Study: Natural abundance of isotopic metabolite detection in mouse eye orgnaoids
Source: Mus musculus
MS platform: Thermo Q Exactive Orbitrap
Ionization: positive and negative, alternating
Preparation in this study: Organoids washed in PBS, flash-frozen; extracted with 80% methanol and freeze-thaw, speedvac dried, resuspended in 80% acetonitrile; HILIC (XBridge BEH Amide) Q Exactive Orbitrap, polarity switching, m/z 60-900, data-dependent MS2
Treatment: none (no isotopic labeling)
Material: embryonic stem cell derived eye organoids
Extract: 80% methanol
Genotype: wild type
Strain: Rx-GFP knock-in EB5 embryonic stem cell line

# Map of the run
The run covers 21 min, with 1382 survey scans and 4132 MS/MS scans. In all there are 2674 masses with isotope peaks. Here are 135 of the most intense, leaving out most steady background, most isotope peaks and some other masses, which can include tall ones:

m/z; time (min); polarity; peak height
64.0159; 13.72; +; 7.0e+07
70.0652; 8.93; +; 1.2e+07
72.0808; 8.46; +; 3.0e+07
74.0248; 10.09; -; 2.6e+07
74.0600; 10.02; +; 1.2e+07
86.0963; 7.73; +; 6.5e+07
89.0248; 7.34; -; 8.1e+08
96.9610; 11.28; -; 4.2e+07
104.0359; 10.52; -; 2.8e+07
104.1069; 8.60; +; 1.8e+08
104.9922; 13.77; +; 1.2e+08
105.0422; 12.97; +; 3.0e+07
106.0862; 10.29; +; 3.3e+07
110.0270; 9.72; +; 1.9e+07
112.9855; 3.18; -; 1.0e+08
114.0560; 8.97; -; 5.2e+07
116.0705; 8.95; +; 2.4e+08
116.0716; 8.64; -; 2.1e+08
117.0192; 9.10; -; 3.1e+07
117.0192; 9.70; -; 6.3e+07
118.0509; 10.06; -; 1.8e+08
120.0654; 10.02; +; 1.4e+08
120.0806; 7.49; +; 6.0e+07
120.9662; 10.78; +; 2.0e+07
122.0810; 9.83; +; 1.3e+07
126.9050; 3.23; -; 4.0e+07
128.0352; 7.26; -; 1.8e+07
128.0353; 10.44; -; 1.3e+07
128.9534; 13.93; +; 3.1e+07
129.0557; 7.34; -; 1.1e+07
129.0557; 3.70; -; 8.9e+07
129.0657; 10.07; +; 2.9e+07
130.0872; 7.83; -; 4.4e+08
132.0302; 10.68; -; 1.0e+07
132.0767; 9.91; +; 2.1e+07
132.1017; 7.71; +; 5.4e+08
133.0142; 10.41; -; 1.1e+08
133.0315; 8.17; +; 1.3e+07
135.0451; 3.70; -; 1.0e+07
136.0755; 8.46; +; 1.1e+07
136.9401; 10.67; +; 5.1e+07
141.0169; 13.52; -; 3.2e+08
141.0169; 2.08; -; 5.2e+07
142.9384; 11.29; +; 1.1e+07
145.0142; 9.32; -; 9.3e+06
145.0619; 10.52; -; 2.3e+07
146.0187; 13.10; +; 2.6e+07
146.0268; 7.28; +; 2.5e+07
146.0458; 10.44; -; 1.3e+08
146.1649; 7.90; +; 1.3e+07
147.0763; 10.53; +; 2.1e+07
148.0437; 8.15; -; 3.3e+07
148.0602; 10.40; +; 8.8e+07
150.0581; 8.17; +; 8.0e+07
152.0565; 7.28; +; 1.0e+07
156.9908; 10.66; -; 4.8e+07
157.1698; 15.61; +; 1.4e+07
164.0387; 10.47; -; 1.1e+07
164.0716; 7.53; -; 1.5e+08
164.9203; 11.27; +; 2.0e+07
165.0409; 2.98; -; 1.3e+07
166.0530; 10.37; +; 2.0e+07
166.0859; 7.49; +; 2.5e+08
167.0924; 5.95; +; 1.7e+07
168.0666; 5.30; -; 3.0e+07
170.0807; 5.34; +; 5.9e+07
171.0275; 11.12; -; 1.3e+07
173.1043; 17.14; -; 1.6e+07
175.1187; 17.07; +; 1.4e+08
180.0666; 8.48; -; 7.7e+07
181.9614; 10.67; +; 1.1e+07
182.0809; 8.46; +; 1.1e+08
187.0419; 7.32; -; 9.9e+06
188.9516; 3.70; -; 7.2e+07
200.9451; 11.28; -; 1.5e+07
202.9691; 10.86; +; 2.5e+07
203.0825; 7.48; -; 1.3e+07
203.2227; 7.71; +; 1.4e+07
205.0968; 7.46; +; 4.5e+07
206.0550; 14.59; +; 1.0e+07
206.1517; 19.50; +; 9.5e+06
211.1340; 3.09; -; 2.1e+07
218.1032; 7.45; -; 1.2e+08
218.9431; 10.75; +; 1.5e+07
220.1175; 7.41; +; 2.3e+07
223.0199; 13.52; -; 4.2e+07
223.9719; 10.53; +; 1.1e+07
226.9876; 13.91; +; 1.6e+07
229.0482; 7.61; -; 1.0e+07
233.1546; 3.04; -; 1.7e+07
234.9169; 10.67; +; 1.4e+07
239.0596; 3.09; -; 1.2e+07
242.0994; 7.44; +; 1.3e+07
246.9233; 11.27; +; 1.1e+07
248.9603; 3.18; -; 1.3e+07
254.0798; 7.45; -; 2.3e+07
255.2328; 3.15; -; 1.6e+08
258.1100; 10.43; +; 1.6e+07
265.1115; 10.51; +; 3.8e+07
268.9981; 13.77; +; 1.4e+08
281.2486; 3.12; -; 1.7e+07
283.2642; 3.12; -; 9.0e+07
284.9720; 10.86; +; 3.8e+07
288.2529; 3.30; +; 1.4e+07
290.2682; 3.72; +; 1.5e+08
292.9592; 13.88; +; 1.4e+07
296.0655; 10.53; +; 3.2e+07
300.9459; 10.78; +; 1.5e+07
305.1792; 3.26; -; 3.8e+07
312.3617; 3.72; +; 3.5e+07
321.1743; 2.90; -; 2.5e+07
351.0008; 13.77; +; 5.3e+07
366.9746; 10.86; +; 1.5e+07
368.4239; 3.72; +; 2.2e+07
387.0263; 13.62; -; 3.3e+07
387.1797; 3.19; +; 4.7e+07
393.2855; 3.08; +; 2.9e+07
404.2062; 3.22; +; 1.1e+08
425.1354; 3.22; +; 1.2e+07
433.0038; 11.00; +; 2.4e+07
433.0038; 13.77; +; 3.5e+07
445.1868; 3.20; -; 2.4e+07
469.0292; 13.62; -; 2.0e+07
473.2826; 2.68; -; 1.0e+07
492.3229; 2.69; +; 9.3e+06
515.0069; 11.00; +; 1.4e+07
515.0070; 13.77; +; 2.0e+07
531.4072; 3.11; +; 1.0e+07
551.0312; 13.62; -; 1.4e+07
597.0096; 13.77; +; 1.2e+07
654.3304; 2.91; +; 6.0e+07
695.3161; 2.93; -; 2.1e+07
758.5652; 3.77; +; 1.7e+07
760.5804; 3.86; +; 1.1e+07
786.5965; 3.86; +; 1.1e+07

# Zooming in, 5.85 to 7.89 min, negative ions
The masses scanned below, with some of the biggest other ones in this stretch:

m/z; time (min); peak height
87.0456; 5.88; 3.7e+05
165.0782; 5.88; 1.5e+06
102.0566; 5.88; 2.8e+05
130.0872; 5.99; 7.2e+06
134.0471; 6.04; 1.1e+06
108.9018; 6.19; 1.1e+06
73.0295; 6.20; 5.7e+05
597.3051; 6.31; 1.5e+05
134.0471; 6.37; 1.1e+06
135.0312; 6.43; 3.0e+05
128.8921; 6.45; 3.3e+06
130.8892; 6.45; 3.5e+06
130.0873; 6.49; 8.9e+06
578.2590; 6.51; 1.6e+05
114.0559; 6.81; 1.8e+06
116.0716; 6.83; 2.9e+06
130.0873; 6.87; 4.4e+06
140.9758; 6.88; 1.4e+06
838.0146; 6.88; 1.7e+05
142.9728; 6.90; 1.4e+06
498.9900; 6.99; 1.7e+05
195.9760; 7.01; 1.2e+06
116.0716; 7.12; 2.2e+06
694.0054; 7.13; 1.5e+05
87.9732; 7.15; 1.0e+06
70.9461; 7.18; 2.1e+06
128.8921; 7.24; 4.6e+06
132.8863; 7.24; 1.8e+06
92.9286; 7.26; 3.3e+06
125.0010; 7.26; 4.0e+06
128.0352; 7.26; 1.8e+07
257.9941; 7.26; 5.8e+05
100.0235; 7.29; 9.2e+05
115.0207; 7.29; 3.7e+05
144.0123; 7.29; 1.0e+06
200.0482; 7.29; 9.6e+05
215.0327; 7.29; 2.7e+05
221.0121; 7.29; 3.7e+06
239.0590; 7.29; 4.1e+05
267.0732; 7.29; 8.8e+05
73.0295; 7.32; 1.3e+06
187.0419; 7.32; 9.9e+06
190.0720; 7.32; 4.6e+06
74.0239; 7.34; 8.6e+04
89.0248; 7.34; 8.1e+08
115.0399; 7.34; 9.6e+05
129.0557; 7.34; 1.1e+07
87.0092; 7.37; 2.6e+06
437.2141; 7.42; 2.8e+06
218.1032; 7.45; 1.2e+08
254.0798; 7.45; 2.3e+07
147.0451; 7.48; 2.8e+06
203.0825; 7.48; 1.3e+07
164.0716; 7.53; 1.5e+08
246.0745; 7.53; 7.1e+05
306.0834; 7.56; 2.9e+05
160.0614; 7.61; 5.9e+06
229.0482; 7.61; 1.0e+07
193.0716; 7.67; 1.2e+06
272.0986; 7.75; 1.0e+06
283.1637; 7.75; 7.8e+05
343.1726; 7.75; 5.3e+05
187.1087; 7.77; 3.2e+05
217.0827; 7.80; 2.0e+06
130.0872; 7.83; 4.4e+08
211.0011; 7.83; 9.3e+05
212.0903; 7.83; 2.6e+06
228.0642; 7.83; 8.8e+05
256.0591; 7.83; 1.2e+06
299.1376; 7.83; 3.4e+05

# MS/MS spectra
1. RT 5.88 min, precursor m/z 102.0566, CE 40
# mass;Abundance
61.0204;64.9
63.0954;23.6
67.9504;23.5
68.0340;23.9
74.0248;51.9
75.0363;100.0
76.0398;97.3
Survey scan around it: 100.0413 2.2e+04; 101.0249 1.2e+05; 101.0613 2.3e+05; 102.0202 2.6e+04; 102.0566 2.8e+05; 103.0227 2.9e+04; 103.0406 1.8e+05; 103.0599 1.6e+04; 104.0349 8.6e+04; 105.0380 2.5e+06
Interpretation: Neutral losses: C2H4 to 74.0248. By mass alone: 76.0398 C2H6NO2-, 74.0248 C2H4NO2-.

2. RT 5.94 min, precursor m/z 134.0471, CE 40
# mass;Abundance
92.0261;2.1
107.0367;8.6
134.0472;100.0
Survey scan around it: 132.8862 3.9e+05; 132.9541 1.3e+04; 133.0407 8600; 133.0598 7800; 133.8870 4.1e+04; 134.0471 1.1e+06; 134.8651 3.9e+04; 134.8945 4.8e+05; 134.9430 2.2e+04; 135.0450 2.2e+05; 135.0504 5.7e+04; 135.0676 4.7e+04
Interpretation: The ion is C5H4N5-.
Peak formulas, by exact mass:
92.0261 C4H2N3-
107.0367 C4H3N4-
134.0472 C5H4N5- precursor

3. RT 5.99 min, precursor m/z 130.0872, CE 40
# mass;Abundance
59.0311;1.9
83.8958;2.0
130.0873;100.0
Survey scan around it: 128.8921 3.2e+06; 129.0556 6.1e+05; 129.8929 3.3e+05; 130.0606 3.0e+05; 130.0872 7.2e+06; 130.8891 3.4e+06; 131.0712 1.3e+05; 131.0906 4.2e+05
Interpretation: The ion is C6H12NO2-. A better scan would help confirm this.

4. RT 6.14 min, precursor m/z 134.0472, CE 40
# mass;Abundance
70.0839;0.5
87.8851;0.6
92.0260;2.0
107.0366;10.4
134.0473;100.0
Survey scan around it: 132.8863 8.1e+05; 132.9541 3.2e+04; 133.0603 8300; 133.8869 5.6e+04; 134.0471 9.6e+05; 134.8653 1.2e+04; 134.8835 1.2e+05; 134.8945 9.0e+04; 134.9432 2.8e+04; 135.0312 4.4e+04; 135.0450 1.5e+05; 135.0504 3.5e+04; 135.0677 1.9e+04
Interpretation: The ion is C5H4N5-.
Peak formulas, by exact mass:
92.0260 C4H2N3-
107.0366 C4H3N4-
134.0473 C5H4N5- precursor

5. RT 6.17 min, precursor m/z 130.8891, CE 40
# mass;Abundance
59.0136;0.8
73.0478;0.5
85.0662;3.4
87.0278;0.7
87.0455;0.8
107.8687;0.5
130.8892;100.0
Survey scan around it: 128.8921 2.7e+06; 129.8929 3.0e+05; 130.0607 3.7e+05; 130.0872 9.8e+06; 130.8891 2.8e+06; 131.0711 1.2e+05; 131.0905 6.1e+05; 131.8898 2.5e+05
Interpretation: Unknown.

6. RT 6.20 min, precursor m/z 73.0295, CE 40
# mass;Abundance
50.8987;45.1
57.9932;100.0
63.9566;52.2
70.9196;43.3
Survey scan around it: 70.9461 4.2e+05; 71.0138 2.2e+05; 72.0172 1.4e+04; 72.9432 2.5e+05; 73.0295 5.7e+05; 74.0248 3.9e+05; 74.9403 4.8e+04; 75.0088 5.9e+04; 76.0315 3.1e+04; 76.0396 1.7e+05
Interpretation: Tentative composition C3H5O2-. Much of the strong signal is not assigned to this ion.

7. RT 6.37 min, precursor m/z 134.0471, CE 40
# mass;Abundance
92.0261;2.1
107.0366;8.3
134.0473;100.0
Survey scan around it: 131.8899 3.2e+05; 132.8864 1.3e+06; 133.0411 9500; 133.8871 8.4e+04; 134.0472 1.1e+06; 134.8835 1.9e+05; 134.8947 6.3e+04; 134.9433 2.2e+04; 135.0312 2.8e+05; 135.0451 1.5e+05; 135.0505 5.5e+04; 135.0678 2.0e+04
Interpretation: The ion is C5H4N5-.
Peak formulas, by exact mass:
92.0261 C4H2N3-
107.0366 C4H3N4-
134.0473 C5H4N5- precursor

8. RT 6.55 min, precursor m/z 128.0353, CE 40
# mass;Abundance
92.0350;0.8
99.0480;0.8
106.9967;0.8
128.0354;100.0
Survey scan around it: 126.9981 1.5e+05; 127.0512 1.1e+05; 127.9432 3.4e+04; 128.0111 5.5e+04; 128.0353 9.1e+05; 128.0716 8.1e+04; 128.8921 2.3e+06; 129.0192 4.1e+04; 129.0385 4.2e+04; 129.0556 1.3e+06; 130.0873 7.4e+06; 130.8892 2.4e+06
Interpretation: The ion is C5H6NO3-.

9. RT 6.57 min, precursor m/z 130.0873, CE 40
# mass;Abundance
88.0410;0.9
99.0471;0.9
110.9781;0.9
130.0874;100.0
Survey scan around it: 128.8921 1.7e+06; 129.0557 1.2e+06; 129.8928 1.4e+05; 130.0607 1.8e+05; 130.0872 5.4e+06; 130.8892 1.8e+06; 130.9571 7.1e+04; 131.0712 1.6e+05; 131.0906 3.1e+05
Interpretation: The ion is C6H12NO2-.

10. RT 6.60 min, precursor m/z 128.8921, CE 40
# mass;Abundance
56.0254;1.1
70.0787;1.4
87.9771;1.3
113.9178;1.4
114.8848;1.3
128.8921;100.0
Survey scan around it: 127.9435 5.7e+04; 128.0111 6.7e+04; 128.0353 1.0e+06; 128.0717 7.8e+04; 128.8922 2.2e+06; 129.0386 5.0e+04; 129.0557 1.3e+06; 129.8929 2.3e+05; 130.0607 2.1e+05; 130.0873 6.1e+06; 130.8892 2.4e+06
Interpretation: Likely inorganic or metal-containing ion.

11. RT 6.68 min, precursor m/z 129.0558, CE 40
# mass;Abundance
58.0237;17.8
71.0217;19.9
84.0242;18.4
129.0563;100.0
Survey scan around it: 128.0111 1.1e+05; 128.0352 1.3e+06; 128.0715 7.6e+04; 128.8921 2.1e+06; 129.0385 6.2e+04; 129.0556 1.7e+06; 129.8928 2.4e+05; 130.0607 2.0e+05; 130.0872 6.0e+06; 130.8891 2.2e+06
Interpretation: Tentative composition C6H9O3-. A better scan would help confirm this. The spectrum may be mixed.

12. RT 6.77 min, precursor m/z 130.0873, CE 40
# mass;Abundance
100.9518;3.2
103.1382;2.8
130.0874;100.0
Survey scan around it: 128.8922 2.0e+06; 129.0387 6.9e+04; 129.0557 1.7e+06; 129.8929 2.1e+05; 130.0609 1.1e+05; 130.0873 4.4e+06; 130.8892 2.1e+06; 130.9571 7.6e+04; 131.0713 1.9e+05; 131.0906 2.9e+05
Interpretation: The ion is C6H12NO2-. A better scan would help confirm this.

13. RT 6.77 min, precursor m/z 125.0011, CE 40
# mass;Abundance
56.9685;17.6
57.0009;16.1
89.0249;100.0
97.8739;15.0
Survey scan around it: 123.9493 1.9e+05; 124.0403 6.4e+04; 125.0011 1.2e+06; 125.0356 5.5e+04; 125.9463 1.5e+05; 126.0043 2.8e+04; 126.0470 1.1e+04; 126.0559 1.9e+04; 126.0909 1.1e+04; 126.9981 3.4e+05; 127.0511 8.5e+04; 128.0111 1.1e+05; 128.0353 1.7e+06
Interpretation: Ion C3H6ClO3-, likely [M-H]- of C3H7ClO3; structure open.
Possible structures (probability):
0.24 3-chloropropane-1,1,2-triol, OC(O)C(O)CCl as [M-H]-
0.12 Dihydroxyacetone, O=C(CO)CO as [M+Cl]-
0.08 3-chloro-2-hydroperoxypropan-1-ol, OCC(CCl)OO as [M-H]-
0.03 1-chloropropane-1,1,2-triol, CC(O)C(O)(O)Cl as [M-H]-
0.53 other
Peak formulas, by exact mass:
89.0249 C3H5O3-

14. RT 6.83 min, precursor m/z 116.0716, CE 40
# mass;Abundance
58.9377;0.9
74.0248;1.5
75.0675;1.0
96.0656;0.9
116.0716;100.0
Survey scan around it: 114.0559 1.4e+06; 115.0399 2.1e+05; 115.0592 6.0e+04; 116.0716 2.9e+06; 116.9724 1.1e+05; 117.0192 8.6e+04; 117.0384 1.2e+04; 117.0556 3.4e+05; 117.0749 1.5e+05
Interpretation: The ion is C5H10NO2-.

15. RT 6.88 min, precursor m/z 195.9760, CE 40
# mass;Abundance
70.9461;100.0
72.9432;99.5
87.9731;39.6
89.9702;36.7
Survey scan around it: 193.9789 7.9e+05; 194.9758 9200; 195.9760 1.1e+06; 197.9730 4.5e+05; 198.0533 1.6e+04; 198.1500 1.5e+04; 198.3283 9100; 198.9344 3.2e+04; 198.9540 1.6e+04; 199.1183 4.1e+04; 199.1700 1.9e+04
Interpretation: Likely inorganic or metal-containing ion.

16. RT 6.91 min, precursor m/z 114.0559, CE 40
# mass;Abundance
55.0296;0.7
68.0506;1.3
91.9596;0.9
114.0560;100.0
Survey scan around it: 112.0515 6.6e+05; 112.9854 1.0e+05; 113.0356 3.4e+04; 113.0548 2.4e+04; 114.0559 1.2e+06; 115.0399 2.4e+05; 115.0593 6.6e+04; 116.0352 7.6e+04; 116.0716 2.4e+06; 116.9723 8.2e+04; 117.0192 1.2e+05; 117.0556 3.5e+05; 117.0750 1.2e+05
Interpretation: The ion is C5H8NO2-.

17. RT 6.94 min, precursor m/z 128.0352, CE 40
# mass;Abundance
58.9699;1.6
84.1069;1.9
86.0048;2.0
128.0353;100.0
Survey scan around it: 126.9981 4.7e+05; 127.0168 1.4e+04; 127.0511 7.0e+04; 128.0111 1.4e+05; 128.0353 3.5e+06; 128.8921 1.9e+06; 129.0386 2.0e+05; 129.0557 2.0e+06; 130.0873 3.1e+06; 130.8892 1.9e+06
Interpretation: The ion is C5H6NO3-.

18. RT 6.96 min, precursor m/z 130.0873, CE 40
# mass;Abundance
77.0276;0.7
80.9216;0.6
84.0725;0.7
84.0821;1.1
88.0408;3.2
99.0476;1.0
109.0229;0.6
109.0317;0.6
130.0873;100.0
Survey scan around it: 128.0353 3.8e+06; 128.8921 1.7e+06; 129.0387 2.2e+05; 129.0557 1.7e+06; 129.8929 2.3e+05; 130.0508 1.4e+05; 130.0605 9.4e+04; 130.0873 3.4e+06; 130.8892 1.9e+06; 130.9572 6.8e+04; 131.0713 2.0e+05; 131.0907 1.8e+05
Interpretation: The ion is C6H12NO2-.
Peak formulas, by exact mass:
84.0821 C5H10N-
88.0408 C3H6NO2-
130.0873 C6H12NO2- precursor

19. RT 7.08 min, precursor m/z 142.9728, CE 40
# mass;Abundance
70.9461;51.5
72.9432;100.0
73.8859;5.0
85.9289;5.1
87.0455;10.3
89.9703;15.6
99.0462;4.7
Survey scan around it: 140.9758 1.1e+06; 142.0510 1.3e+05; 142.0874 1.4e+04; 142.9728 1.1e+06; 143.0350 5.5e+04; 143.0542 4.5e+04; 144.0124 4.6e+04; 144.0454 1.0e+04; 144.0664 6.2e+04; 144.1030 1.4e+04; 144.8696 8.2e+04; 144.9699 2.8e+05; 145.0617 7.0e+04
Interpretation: Likely inorganic or metal-containing ion.

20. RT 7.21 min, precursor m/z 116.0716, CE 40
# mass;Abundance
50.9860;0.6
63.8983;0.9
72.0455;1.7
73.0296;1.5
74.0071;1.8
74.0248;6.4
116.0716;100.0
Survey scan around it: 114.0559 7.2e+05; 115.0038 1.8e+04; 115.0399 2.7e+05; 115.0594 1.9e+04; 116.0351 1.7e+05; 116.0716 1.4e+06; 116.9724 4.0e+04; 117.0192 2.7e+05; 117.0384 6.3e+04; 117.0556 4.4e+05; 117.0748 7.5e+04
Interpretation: The ion is C5H10NO2-.
Peak formulas, by exact mass:
72.0455 C3H6NO-
73.0296 C3H5O2-
74.0248 C2H4NO2-
116.0716 C5H10NO2- precursor

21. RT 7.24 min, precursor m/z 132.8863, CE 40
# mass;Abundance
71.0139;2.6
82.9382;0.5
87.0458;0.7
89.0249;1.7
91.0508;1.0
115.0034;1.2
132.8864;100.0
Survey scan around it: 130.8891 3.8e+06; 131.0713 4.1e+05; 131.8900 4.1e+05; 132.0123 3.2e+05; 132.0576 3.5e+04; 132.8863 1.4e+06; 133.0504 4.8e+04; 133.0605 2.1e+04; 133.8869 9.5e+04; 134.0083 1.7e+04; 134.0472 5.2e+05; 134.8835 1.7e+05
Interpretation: No confident match or formula.

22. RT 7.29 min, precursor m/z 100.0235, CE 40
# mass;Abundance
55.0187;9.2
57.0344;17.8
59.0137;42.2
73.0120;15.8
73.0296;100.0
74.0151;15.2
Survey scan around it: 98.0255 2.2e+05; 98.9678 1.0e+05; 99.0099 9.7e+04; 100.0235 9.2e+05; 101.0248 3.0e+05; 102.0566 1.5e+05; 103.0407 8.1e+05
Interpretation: Neutral losses: HCN to 73.0120.

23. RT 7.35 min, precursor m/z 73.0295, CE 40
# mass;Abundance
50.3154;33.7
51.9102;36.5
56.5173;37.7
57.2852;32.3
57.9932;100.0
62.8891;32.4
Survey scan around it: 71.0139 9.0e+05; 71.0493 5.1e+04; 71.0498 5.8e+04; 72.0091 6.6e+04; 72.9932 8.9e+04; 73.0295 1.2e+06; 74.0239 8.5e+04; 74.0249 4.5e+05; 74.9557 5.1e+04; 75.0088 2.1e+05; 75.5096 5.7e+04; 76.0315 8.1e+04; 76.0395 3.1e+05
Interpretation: Tentative composition C3H5O2-. Much of the strong signal is not assigned to this ion.

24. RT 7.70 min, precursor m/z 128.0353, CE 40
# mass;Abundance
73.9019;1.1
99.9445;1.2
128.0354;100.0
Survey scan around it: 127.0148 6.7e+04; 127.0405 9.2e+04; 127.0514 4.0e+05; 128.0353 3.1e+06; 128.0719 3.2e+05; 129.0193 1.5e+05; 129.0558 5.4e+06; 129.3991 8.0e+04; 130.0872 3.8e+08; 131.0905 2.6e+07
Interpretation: Tentative composition C5H6NO3-. A better scan would help confirm this.

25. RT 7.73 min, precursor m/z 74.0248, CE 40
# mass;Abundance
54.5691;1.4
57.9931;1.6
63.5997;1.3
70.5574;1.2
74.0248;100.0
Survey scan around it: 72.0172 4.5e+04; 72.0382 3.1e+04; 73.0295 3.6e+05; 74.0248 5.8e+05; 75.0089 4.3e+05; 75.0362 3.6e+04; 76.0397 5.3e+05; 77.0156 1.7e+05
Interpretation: The ion is C2H4NO2-. Possibly formed in the source.

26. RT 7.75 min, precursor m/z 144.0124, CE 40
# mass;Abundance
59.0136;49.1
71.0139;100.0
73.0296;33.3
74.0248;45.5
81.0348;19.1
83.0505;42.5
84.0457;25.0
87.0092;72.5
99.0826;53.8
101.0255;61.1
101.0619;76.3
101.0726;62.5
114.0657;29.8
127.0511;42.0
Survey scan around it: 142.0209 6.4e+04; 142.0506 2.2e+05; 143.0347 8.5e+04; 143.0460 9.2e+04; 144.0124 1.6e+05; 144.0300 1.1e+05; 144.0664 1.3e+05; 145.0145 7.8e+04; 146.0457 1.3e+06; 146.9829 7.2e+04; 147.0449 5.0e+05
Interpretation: By mass alone: 84.0457 C4H6NO-, 81.0348 C5H5O-, 71.0139 C3H3O2-, 59.0136 C2H3O2-. The spectrum may be mixed.

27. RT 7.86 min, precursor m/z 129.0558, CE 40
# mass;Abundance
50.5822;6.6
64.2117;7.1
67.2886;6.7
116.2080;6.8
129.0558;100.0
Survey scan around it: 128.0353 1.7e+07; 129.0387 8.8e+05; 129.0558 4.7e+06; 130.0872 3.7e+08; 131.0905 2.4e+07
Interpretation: Tentative composition C6H9O3-. A better scan would help confirm this.

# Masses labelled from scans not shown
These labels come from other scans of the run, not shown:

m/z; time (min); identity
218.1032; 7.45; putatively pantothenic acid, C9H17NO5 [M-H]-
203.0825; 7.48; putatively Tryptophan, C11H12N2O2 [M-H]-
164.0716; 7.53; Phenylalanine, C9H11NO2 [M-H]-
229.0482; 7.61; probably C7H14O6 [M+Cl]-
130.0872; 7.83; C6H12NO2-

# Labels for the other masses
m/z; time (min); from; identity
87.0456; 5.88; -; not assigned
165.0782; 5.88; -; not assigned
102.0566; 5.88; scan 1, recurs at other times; not assigned (perhaps background, or a peak's tail)
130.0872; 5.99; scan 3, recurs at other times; probably C6H12NO2- (perhaps background, or a peak's tail)
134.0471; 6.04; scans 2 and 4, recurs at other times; C5H4N5- (perhaps background, or a peak's tail)
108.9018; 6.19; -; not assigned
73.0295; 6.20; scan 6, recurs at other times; tentatively C3H5O2- (the spectrum may be mixed) (perhaps background, or a peak's tail)
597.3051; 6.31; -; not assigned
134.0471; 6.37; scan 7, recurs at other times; C5H4N5- (perhaps background, or a peak's tail)
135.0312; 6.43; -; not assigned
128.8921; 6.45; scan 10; probably an inorganic or metal-containing ion
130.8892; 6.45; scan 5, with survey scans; probably an isotope peak of 128.8921
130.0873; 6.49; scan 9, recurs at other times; probably C6H12NO2- (perhaps background, or a peak's tail)
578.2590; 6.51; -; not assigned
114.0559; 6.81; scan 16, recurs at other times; probably C5H8NO2- (perhaps background, or a peak's tail)
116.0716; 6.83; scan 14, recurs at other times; probably C5H10NO2- (perhaps background, or a peak's tail)
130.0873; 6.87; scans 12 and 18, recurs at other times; probably C6H12NO2- (perhaps background, or a peak's tail)
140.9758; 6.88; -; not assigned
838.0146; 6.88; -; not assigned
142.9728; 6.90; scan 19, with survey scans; probably an isotope peak of 140.9758
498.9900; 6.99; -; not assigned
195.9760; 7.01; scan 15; probably an inorganic or metal-containing ion
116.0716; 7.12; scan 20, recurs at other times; C5H10NO2- (perhaps background, or a peak's tail)
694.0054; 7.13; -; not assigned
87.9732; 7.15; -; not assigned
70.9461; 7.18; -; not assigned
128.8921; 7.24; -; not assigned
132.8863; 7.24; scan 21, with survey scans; probably an isotope peak of 130.8891
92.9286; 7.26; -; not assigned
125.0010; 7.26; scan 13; probably C3H7ClO3 [M-H]-
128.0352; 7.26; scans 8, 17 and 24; probably C5H6NO3-
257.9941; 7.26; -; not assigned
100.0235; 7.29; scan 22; not assigned
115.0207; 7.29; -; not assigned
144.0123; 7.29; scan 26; not assigned
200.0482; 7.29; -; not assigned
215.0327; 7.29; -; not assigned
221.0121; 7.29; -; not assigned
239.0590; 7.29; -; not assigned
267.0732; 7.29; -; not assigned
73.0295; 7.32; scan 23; tentatively C3H5O2- (the spectrum may be mixed)
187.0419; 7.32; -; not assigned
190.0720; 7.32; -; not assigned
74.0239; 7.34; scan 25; probably C2H4NO2-
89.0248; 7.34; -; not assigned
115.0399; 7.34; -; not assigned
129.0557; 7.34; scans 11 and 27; tentatively C6H9O3- (the spectrum may be mixed)
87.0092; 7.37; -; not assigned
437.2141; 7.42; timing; probably [2M-H]- of the molecule that gives 218.1032 (putatively pantothenic acid)
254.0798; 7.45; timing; probably [M+Cl]- of the molecule that gives 218.1032 (putatively pantothenic acid)
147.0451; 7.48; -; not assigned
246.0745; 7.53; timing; probably [M-H+CH3COONa]- of the molecule that gives 164.0716 (Phenylalanine)
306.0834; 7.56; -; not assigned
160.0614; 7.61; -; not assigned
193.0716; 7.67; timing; probably [M-H]- of the molecule that gives 229.0482 (C7H14O6)
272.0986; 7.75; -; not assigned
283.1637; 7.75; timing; probably [2M+Na-2H]- of the molecule that gives 130.0872 (C6H13NO2)
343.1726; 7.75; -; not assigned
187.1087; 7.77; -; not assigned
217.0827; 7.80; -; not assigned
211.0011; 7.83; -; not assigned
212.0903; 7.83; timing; probably [M-H+CH3COONa]- of the molecule that gives 130.0872 (C6H13NO2)
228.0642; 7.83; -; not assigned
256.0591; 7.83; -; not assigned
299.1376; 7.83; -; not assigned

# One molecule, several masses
- At 7.45 min, 3 masses probably come from one molecule, putatively pantothenic acid (C9H17NO5): 218.1032 [M-H]-, 254.0798 [M+Cl]- and 437.2141 [2M-H]-.
- At 7.53 min, 2 masses probably come from one molecule, Phenylalanine (C9H11NO2): 164.0716 [M-H]- and 246.0745 [M-H+CH3COONa]-.
- At 7.61 min, 2 masses probably come from one molecule, C7H14O6: 229.0482 [M+Cl]- and 193.0716 [M-H]-.
- At 7.83 min, 3 masses probably come from one molecule, C6H13NO2: 130.0872 [M-H]-, 212.0903 [M-H+CH3COONa]- and 283.1637 [2M+Na-2H]-.